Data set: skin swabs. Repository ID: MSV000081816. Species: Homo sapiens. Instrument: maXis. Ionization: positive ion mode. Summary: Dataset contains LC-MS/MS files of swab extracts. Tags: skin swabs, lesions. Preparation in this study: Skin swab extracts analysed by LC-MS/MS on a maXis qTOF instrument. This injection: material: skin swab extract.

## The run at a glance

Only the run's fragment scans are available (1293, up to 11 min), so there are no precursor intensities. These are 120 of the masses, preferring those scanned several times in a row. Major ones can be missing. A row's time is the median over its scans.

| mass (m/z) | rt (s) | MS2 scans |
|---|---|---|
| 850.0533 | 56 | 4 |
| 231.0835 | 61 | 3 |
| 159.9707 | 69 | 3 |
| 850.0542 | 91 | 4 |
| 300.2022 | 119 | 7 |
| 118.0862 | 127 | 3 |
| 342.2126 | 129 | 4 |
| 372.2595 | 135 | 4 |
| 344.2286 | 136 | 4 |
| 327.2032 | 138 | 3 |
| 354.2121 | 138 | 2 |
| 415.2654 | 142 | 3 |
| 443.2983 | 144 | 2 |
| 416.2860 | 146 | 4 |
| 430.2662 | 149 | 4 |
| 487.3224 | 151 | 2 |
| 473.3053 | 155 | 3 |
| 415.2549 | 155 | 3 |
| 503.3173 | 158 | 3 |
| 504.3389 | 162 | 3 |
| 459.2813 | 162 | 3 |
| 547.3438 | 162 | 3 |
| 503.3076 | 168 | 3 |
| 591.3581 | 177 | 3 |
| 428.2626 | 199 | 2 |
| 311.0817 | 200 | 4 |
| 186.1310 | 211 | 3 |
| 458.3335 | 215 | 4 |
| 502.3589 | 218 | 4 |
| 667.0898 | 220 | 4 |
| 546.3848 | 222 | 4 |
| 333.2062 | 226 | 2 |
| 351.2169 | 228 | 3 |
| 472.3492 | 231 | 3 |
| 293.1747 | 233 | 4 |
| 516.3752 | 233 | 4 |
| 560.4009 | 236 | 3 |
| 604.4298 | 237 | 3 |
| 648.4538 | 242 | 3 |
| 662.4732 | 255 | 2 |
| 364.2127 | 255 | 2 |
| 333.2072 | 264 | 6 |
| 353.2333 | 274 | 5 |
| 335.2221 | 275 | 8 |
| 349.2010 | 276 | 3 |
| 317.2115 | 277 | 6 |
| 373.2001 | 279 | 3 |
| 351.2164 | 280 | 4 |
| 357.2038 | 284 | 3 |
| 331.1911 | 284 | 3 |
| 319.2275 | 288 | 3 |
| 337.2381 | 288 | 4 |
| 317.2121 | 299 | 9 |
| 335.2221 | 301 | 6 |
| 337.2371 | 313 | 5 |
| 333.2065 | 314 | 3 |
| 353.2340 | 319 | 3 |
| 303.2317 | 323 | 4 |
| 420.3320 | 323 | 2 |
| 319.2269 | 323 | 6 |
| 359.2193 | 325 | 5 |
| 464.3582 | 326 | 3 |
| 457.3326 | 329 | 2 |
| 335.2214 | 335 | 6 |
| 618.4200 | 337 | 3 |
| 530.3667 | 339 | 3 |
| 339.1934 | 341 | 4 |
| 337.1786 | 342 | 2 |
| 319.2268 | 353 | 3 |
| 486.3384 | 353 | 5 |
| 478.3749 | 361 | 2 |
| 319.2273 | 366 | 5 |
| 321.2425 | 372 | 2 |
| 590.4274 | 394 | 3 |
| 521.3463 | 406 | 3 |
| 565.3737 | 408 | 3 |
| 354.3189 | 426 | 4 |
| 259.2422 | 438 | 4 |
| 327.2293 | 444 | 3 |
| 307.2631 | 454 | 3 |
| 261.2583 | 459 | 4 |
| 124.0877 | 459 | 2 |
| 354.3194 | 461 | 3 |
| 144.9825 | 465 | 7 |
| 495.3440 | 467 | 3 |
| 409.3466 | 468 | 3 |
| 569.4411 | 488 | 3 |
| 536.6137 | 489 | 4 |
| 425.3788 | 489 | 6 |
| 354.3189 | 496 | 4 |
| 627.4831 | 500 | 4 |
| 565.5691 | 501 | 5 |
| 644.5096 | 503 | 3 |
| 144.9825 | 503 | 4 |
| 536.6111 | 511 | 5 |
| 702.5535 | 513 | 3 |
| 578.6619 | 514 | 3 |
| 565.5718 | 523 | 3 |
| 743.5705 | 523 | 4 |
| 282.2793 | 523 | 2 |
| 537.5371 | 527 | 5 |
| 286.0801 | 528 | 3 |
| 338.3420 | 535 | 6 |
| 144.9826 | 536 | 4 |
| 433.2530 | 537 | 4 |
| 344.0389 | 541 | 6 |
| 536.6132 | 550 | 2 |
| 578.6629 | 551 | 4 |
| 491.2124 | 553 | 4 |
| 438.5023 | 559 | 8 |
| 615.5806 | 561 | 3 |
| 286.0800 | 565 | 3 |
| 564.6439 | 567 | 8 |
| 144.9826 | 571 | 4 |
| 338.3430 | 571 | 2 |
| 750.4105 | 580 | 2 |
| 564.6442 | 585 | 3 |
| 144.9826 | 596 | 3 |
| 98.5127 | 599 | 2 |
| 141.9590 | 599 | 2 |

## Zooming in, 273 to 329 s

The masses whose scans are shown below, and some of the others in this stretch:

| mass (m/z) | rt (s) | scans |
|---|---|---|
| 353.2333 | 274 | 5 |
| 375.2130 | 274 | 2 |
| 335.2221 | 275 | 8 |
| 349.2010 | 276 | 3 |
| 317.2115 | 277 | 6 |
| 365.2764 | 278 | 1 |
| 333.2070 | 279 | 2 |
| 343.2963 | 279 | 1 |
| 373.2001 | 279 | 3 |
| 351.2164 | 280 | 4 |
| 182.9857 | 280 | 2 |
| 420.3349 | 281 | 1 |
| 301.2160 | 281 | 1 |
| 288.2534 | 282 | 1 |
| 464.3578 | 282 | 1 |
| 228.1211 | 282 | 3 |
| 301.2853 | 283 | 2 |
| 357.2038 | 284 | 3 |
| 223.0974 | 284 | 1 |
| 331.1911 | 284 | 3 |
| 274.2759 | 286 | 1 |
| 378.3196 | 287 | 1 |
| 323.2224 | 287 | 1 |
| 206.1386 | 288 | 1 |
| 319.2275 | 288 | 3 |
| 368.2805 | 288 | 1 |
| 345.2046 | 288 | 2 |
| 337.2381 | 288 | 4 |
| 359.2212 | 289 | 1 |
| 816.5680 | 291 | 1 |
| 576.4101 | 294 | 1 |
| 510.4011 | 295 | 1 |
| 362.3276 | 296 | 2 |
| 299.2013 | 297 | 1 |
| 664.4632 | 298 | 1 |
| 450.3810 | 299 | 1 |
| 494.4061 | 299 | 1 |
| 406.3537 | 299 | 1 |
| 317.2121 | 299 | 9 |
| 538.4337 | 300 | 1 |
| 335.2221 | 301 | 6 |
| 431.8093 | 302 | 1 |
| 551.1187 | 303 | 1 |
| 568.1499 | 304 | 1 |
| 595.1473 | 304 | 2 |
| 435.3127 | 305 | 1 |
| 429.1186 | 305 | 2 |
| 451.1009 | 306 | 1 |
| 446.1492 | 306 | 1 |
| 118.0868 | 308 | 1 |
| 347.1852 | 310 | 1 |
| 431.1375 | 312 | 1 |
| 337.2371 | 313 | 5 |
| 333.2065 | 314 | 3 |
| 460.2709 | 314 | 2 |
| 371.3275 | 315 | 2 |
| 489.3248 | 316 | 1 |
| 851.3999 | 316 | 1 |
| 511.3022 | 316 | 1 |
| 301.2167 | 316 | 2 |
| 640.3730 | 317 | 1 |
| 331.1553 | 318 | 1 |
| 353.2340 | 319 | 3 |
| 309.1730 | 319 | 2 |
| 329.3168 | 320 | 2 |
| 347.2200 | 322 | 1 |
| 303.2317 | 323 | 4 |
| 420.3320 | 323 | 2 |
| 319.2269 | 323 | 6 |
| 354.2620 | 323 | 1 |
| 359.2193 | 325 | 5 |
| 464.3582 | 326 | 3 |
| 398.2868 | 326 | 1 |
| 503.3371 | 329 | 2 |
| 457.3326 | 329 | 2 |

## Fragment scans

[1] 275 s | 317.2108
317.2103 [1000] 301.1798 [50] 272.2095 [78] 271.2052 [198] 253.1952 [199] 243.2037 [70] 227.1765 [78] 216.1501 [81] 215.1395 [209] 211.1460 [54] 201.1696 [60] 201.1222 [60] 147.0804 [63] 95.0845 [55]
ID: The ion is C20H29O3+.

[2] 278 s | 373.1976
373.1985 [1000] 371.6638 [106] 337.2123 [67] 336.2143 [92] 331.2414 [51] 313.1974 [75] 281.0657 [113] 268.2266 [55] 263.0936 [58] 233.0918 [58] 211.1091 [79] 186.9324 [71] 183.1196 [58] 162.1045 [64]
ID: The ion is C20H30NaO5+. This ion alone may not settle the call.

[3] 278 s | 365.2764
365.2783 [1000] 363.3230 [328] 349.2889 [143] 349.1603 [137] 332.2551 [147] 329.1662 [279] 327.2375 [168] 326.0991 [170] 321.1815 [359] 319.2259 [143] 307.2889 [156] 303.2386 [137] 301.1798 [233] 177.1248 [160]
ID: Tentative composition C19H38N2NaO3+. This scan alone may not settle the call. Much of the strong signal is not assigned to this ion.

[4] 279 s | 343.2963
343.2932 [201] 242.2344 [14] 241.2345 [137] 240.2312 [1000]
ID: The ion is C19H39N2O3+. (p = 1.00). Likely class: Carboxylic acids and derivatives.
Fragment ions: 343.2932: C19H39N2O3+ precursor | 240.2312: C15H30NO+ (loss of C4H9NO2)

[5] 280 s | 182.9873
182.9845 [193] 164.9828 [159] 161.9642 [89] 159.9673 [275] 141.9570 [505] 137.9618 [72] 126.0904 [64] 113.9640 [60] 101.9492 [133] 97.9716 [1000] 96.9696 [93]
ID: Reads as iron adduct ion (FeC5H7N2O2+). (p = 0.70)

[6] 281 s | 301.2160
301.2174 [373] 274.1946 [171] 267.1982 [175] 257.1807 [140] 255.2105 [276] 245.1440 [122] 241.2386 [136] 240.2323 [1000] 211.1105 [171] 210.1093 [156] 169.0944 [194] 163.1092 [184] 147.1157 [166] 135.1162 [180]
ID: Tentative composition C20H29O2+. Much of the strong signal is not assigned to this ion.

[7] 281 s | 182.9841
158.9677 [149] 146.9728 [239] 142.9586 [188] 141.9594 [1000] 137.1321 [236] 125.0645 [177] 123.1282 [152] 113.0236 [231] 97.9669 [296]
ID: Reads as inorganic or metal-containing ion. This scan alone may not settle the call. (p = 0.74)

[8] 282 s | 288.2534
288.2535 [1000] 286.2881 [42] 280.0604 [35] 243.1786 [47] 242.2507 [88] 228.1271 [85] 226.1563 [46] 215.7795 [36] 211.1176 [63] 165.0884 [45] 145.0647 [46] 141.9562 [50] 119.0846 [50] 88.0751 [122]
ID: Tentative composition C16H34NO3+.

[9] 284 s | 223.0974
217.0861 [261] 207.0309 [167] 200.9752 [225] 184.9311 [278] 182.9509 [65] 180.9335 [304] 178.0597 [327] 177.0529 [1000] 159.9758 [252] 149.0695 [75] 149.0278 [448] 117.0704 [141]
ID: C12H15O4+; most likely C12H14O4 as [M+H]+. No structure assigned. Much of the strong signal is not assigned to this ion.

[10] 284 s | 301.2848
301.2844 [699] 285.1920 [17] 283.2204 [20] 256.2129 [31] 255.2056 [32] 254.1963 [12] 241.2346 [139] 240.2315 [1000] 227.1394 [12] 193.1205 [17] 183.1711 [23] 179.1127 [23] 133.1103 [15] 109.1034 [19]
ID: C17H37N2O2+; most likely C17H36N2O2 as [M+H]+. No structure assigned. This scan alone may not settle the call. (p = 0.72).
Structure candidates, most likely first: lauramidopropyl dimethylamine oxide, CCCCCCCCCCCC(=O)NCCC[N+](C)(C)[O-] as [M+H]+: 35% | N-[3-(2-hydroxyethylamino)propyl]dodecanamide, CCCCCCCCCCCC(=O)NCCCNCCO as [M+H]+: 12% | N-[2-(2-hydroxyethylamino)ethyl]tridecanamide, CCCCCCCCCCCCC(=O)NCCNCCO as [M+H]+: 7% | N-[3-(1-hydroxyethylamino)propyl]dodecanamide, CCCCCCCCCCCC(=O)NCCCNC(C)O as [M+H]+: 5% | 3-(dodecanoylamino)propyl-hydroxy-dimethylazanium, CCCCCCCCCCCC(=O)NCCC[N+](C)(C)O as [M]+: 3% | none of these: 38%
Fragment ions: 301.2844: C17H37N2O2+ precursor | 240.2315: C15H30NO+ (loss of C2H7NO)

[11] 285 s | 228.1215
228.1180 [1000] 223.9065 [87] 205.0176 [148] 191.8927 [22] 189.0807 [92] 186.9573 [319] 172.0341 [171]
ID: Tentative composition C9H19NNaO4+. This ion alone may not settle the call.

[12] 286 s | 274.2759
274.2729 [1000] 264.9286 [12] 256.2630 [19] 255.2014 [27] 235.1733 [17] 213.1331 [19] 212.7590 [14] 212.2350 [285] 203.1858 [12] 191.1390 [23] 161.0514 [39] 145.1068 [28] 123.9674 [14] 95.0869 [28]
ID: Tentative composition C16H36NO2+. (p = 0.53).
Fragment ions: 274.2729: C16H36NO2+ precursor | 256.2630: C16H34NO+ (loss of H2O) | 212.2350: C14H30N+ (loss of C2H6O2) | 95.0869: C7H11+

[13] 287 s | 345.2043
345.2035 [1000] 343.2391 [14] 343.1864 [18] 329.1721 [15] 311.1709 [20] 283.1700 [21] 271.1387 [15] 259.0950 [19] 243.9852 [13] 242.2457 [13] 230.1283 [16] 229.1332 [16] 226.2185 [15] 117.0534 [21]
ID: The ion is C19H30NaO4+. This ion alone may not settle the call.

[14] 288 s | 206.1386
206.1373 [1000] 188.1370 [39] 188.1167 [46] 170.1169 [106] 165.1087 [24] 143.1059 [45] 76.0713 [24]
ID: [M+H]+ of C9H19NO4; best candidate, uncertain: Dexpanthenol, CC(C)(CO)C(O)C(=O)NCCCO. (p = 0.56).
Structure candidates for C9H19NO4 [M+H]+, most likely first: Dexpanthenol, CC(C)(CO)C(O)C(=O)NCCCO: 56% | none of these: 44%
Fragment ions: 206.1373: C9H20NO4+ precursor | 170.1169: C9H16NO2+ (loss of 2 H2O) | 143.1059: C8H15O2+ (loss of CH5NO2)

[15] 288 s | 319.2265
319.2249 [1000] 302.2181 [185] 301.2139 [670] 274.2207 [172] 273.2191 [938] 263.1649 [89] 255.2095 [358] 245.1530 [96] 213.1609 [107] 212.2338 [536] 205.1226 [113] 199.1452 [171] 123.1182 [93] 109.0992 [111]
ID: The ion is C20H31O3+. (p = 1.00).
Structure candidates for C20H30O3 [M+H]+, most likely first: Isosteviol, CC12CCC3C(CCC4C(C)(C(=O)O)CCCC34C)(CC1=O)C2: 23% | none of these: 77%
Fragment ions: 319.2249: C20H31O3+ precursor | 301.2139: C20H29O2+ (loss of H2O) | 273.2191: C19H29O+ (loss of CH2O2) | 263.1649: C16H23O3+ (loss of C4H8) | 255.2095: C19H27+ (loss of CH2O2 + H2O) | 245.1530: C16H21O2+ (loss of C4H10O) | 205.1226: C13H17O2+ (loss of C7H14O) | 123.1182: C9H15+ (loss of C11H16O3) | 109.0992: C8H13+

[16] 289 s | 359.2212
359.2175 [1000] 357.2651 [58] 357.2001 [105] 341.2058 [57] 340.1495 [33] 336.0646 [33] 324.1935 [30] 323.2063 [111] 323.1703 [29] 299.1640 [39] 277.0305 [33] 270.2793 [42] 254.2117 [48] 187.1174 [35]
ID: The ion is C20H32NaO4+. This ion alone may not settle the call.

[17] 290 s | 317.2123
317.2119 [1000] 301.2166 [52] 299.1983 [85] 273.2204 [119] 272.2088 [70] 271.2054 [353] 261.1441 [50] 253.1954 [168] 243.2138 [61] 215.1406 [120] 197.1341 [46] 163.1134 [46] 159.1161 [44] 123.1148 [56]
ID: The ion is C20H29O3+. (p = 1.00).
Fragment ions: 317.2119: C20H29O3+ precursor | 299.1983: C20H27O2+ (loss of H2O) | 273.2204: C19H29O+ (loss of CO2) | 271.2054: C19H27O+ (loss of CH2O2) | 253.1954: C19H25+ (loss of CH2O2 + H2O) | 215.1406: C15H19O+ (loss of C5H10O2) | 197.1341: C15H17+ (loss of C5H12O3) | 163.1134: C11H15O+ (loss of C9H14O2) | 159.1161: C12H15+ (loss of C8H14O3) | 123.1148: C9H15+ (loss of C11H14O3)

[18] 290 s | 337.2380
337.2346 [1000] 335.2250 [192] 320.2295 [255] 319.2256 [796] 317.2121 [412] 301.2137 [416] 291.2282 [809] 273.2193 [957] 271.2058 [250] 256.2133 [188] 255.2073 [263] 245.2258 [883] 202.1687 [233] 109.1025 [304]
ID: The ion is C20H33O4+. (p = 1.00).
Fragment ions: 337.2346: C20H33O4+ precursor | 319.2256: C20H31O3+ (loss of H2O) | 301.2137: C20H29O2+ (loss of 2 H2O) | 291.2282: C19H31O2+ (loss of CH2O2) | 273.2193: C19H29O+ (loss of CH2O2 + H2O) | 271.2058: C19H27O+ | 245.2258: C18H29+ (loss of C2H4O4) | 109.1025: C8H13+

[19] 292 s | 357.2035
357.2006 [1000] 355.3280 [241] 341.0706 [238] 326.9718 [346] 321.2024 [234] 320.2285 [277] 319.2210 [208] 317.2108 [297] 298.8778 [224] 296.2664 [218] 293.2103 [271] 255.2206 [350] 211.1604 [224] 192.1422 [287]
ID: The ion is C20H30NaO4+. This ion alone may not settle the call.

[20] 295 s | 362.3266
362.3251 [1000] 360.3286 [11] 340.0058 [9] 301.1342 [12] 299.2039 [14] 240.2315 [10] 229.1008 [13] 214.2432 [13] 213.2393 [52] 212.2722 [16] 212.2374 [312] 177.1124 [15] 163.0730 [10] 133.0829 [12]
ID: Tentatively 2-[2-[2-[2-(dodecylamino)ethoxy]ethoxy]ethoxy]ethanol, CCCCCCCCCCCCNCCOCCOCCOCCO or a related isomer (C20H43NO4, [M+H]+). This scan alone may not settle the call. (p = 0.66).
Fragment ions: 362.3251: C20H44NO4+ precursor | 212.2374: C14H30N+ (loss of C6H14O4)

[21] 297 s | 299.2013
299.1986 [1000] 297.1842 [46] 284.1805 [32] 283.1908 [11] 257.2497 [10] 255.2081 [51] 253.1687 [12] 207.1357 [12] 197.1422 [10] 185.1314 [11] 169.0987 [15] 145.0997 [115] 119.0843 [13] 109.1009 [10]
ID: Tentative composition C20H27O2+. (p = 0.57).
Fragment ions: 299.1986: C20H27O2+ precursor | 255.2081: C19H27+ (loss of CO2) | 207.1357: C13H19O2+ (loss of C7H8) | 185.1314: C14H17+ (loss of C6H10O2) | 145.0997: C11H13+ (loss of C9H14O2) | 119.0843: C9H11+ (loss of C11H16O2) | 109.1009: C8H13+ (loss of C12H14O2)

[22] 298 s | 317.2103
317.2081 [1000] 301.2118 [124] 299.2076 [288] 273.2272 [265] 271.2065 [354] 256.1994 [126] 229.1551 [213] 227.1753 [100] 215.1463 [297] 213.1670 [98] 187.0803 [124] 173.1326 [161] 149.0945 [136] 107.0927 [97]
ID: C20H29O3+; most likely C20H28O3 as [M+H]+. No structure assigned.

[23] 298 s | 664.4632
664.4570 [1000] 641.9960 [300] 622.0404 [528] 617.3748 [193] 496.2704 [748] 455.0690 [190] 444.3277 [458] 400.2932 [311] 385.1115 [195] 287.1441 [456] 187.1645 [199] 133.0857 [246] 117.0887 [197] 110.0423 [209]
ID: Tentative composition C34H66NO11+. This spectrum alone may not be enough to confirm it.

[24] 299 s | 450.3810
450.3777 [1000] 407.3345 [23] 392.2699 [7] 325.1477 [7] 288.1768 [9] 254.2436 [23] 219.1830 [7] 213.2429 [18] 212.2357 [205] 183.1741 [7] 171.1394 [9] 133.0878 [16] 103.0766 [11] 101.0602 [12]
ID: Formula candidates: C24H52NO6+ 0.26.

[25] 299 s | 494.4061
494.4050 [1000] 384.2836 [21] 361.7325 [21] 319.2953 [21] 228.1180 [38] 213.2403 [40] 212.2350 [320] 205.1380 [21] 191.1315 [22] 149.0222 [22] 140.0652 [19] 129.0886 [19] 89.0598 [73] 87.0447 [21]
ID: C26H56NO7+; most likely C26H55NO7 as [M+H]+. No structure assigned. This scan alone may not settle the call. (p = 0.72).
Fragment ions: 494.4050: C26H56NO7+ precursor | 212.2350: C14H30N+ | 87.0447: C4H7O2+

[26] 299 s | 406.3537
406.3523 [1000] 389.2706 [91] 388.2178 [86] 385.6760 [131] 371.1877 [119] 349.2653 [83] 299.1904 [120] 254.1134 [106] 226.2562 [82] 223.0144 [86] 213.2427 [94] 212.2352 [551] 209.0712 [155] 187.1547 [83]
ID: Tentative composition C22H48NO5+. This scan alone may not settle the call.

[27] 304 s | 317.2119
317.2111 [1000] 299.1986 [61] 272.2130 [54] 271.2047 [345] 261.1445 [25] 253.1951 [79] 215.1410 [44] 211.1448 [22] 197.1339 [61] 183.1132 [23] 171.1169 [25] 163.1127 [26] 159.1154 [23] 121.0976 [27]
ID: The ion is C20H29O3+. (p = 0.99).
Fragment ions: 317.2111: C20H29O3+ precursor | 299.1986: C20H27O2+ (loss of H2O) | 271.2047: C19H27O+ (loss of CH2O2) | 253.1951: C19H25+ (loss of CH2O2 + H2O) | 215.1410: C15H19O+ (loss of C5H10O2) | 197.1339: C15H17+ (loss of C5H12O3) | 171.1169: C13H15+ (loss of C7H14O3) | 163.1127: C11H15O+ (loss of C9H14O2) | 159.1154: C12H15+ (loss of C8H14O3)

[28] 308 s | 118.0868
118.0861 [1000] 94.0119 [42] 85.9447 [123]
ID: Tentative composition C5H12NO2+. This scan alone may not settle the call.

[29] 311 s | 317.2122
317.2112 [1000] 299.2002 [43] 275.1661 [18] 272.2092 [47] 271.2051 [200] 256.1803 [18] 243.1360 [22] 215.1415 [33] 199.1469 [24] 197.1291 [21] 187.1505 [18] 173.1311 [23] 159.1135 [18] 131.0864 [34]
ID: Tentative composition C20H29O3+. (p = 0.80).
Fragment ions: 317.2112: C20H29O3+ precursor | 299.2002: C20H27O2+ (loss of H2O) | 275.1661: C17H23O3+ (loss of C3H6) | 271.2051: C19H27O+ (loss of CH2O2) | 243.1360: C16H19O2+ (loss of C4H10O) | 215.1415: C15H19O+ (loss of C5H10O2) | 199.1469: C15H19+ (loss of C5H10O3) | 173.1311: C13H17+ (loss of C7H12O3) | 131.0864: C10H11+ (loss of C10H18O3)

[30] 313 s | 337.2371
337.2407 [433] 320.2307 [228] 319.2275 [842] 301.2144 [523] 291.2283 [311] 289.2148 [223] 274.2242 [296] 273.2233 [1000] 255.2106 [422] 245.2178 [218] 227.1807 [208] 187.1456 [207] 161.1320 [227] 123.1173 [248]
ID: The ion is C20H33O4+. (p = 0.99).
Fragment ions: 337.2407: C20H33O4+ precursor | 319.2275: C20H31O3+ (loss of H2O) | 301.2144: C20H29O2+ (loss of 2 H2O) | 291.2283: C19H31O2+ (loss of CH2O2) | 289.2148: C19H29O2+ (loss of CH4O2) | 273.2233: C19H29O+ (loss of CH2O2 + H2O) | 255.2106: C19H27+ | 227.1807: C17H23+ | 187.1456: C14H19+ (loss of C6H14O4) | 161.1320: C12H17+ (loss of C8H16O4) | 123.1173: C9H15+

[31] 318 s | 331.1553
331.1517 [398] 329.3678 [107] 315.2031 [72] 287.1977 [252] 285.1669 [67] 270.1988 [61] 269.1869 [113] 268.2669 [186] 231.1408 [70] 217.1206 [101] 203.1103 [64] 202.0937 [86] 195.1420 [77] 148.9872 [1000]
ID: C14H28NaO5S+; most likely C14H28O5S as [M+Na]+. No structure assigned. This ion alone may not settle the call. (p = 0.81).
Fragment ions: 331.1517: C14H28NaO5S+ precursor | 285.1669: C13H26NaO5+ (loss of CH2S) | 231.1408: C12H23O2S+ (loss of C2H5NaO3) | 203.1103: C10H19O2S+ (loss of C4H9NaO3) | 148.9872: C2H6NaO4S+ (loss of C12H22O)

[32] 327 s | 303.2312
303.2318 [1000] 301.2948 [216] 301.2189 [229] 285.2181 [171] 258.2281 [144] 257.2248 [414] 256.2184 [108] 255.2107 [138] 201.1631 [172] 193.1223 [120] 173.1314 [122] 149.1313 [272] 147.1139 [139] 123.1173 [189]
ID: The ion is C20H31O2+. (p = 1.00).
Fragment ions: 303.2318: C20H31O2+ precursor | 285.2181: C20H29O+ (loss of H2O) | 257.2248: C19H29+ (loss of CH2O2) | 255.2107: C19H27+ (loss of CH4O2) | 201.1631: C15H21+ (loss of C5H10O2) | 193.1223: C12H17O2+ (loss of C8H14) | 173.1314: C13H17+ (loss of C7H14O2) | 149.1313: C11H17+ (loss of C9H14O2) | 123.1173: C9H15+ (loss of C11H16O2)

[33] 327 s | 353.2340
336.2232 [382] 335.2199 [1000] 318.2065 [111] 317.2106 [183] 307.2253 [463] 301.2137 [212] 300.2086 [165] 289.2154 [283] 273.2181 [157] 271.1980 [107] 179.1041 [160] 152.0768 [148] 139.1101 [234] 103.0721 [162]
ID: The ion is C20H33O5+. (p = 0.97).
Fragment ions: 335.2199: C20H31O4+ (loss of H2O) | 317.2106: C20H29O3+ (loss of 2 H2O) | 307.2253: C19H31O3+ (loss of CH2O2) | 289.2154: C19H29O2+ (loss of CH2O2 + H2O) | 273.2181: C19H29O+ (loss of CH4O4) | 139.1101: C9H15O+

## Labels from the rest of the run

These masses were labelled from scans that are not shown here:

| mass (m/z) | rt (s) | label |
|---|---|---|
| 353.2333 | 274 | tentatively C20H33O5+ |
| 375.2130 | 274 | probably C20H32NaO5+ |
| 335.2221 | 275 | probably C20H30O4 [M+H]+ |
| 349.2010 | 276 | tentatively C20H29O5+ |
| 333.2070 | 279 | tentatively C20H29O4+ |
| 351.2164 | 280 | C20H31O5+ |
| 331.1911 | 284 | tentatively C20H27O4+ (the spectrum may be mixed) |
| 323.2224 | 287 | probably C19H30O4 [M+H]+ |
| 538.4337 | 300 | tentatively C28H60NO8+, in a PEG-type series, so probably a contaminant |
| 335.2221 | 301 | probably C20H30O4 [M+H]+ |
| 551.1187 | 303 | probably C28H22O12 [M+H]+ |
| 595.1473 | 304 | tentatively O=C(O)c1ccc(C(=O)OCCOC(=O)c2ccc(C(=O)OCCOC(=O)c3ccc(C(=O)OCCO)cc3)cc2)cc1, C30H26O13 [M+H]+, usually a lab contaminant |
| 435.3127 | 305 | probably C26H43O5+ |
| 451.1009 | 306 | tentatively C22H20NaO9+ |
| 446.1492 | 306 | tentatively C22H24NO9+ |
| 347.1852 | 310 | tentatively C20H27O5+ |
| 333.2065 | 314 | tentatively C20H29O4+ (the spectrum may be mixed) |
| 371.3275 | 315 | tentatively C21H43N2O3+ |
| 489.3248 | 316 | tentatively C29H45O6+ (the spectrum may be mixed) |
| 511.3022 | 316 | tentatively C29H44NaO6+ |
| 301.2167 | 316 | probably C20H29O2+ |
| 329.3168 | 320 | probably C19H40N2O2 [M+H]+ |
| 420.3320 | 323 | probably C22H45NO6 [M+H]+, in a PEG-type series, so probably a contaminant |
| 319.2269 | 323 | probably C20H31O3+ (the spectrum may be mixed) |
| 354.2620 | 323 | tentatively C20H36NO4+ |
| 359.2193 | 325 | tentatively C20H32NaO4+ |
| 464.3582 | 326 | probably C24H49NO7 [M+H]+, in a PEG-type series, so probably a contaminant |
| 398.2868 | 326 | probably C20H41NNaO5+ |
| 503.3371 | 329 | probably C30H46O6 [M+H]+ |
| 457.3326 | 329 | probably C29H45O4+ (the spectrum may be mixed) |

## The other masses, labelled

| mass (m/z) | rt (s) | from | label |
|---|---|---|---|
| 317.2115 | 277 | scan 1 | probably C20H29O3+ |
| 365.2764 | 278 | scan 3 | tentatively C19H38N2NaO3+ (the spectrum may be mixed) |
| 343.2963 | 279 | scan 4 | C19H39N2O3+ |
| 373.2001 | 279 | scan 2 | probably C20H30NaO5+ |
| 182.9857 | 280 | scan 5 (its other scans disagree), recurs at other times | probably an iron adduct ion (perhaps background, or a peak's tail) |
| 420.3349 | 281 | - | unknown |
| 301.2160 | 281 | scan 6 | tentatively C20H29O2+ (the spectrum may be mixed) |
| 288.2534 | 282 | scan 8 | tentatively C16H34NO3+ |
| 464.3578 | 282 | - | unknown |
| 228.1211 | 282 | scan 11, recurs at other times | tentatively C9H19NNaO4+ (perhaps background, or a peak's tail) |
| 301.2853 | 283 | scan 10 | probably C17H36N2O2 [M+H]+ |
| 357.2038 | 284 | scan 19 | probably C20H30NaO4+ |
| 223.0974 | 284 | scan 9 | probably C12H14O4 [M+H]+ (the spectrum may be mixed) |
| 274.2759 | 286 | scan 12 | tentatively C16H36NO2+ |
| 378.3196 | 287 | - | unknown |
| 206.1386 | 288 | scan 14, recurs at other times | tentatively Dexpanthenol, C9H19NO4 [M+H]+ (perhaps background, or a peak's tail) |
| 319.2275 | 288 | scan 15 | C20H31O3+ |
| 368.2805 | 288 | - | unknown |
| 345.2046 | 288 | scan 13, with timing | probably [M+Na]+ of the molecule that gives 323.2224 (C19H30O4) |
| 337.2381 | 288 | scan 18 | C20H33O4+ |
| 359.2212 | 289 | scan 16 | probably C20H32NaO4+ |
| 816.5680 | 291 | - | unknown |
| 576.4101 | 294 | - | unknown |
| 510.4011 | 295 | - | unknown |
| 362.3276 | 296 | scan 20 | tentatively 2-[2-[2-[2-(dodecylamino)ethoxy]ethoxy]ethoxy]ethanol or an isomer, C20H43NO4 [M+H]+, usually a lab contaminant |
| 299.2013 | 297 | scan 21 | tentatively C20H27O2+ |
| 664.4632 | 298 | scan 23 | tentatively C34H66NO11+ |
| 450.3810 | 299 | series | likely an ethoxylated polymer, in a series 44.026 Da apart in neutral mass |
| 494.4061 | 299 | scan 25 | probably C26H55NO7 [M+H]+, in a PEG-type series, so probably a contaminant |
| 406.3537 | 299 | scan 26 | tentatively C22H48NO5+, in a PEG-type series, so probably a contaminant |
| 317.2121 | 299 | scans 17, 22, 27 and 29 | probably C20H28O3 [M+H]+ |
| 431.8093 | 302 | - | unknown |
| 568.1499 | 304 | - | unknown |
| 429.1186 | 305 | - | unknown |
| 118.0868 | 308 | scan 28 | tentatively C5H12NO2+ |
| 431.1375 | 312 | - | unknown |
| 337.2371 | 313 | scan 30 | C20H33O4+ |
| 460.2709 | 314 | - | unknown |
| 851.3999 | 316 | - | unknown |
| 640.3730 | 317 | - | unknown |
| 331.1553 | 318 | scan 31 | probably C14H28O5S [M+Na]+ |
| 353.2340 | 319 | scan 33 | C20H33O5+ |
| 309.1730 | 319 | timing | probably [M+H]+ of the molecule that gives 331.1553 (C14H28O5S) |
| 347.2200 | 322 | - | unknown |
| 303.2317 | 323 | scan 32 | C20H31O2+ |

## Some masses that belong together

- At 287 s, 2 masses probably come from one molecule, C19H30O4: 323.2224 [M+H]+ and 345.2046 [M+Na]+.
- At 318 s, 2 masses probably come from one molecule, C14H28O5S: 331.1553 [M+Na]+ and 309.1730 [M+H]+.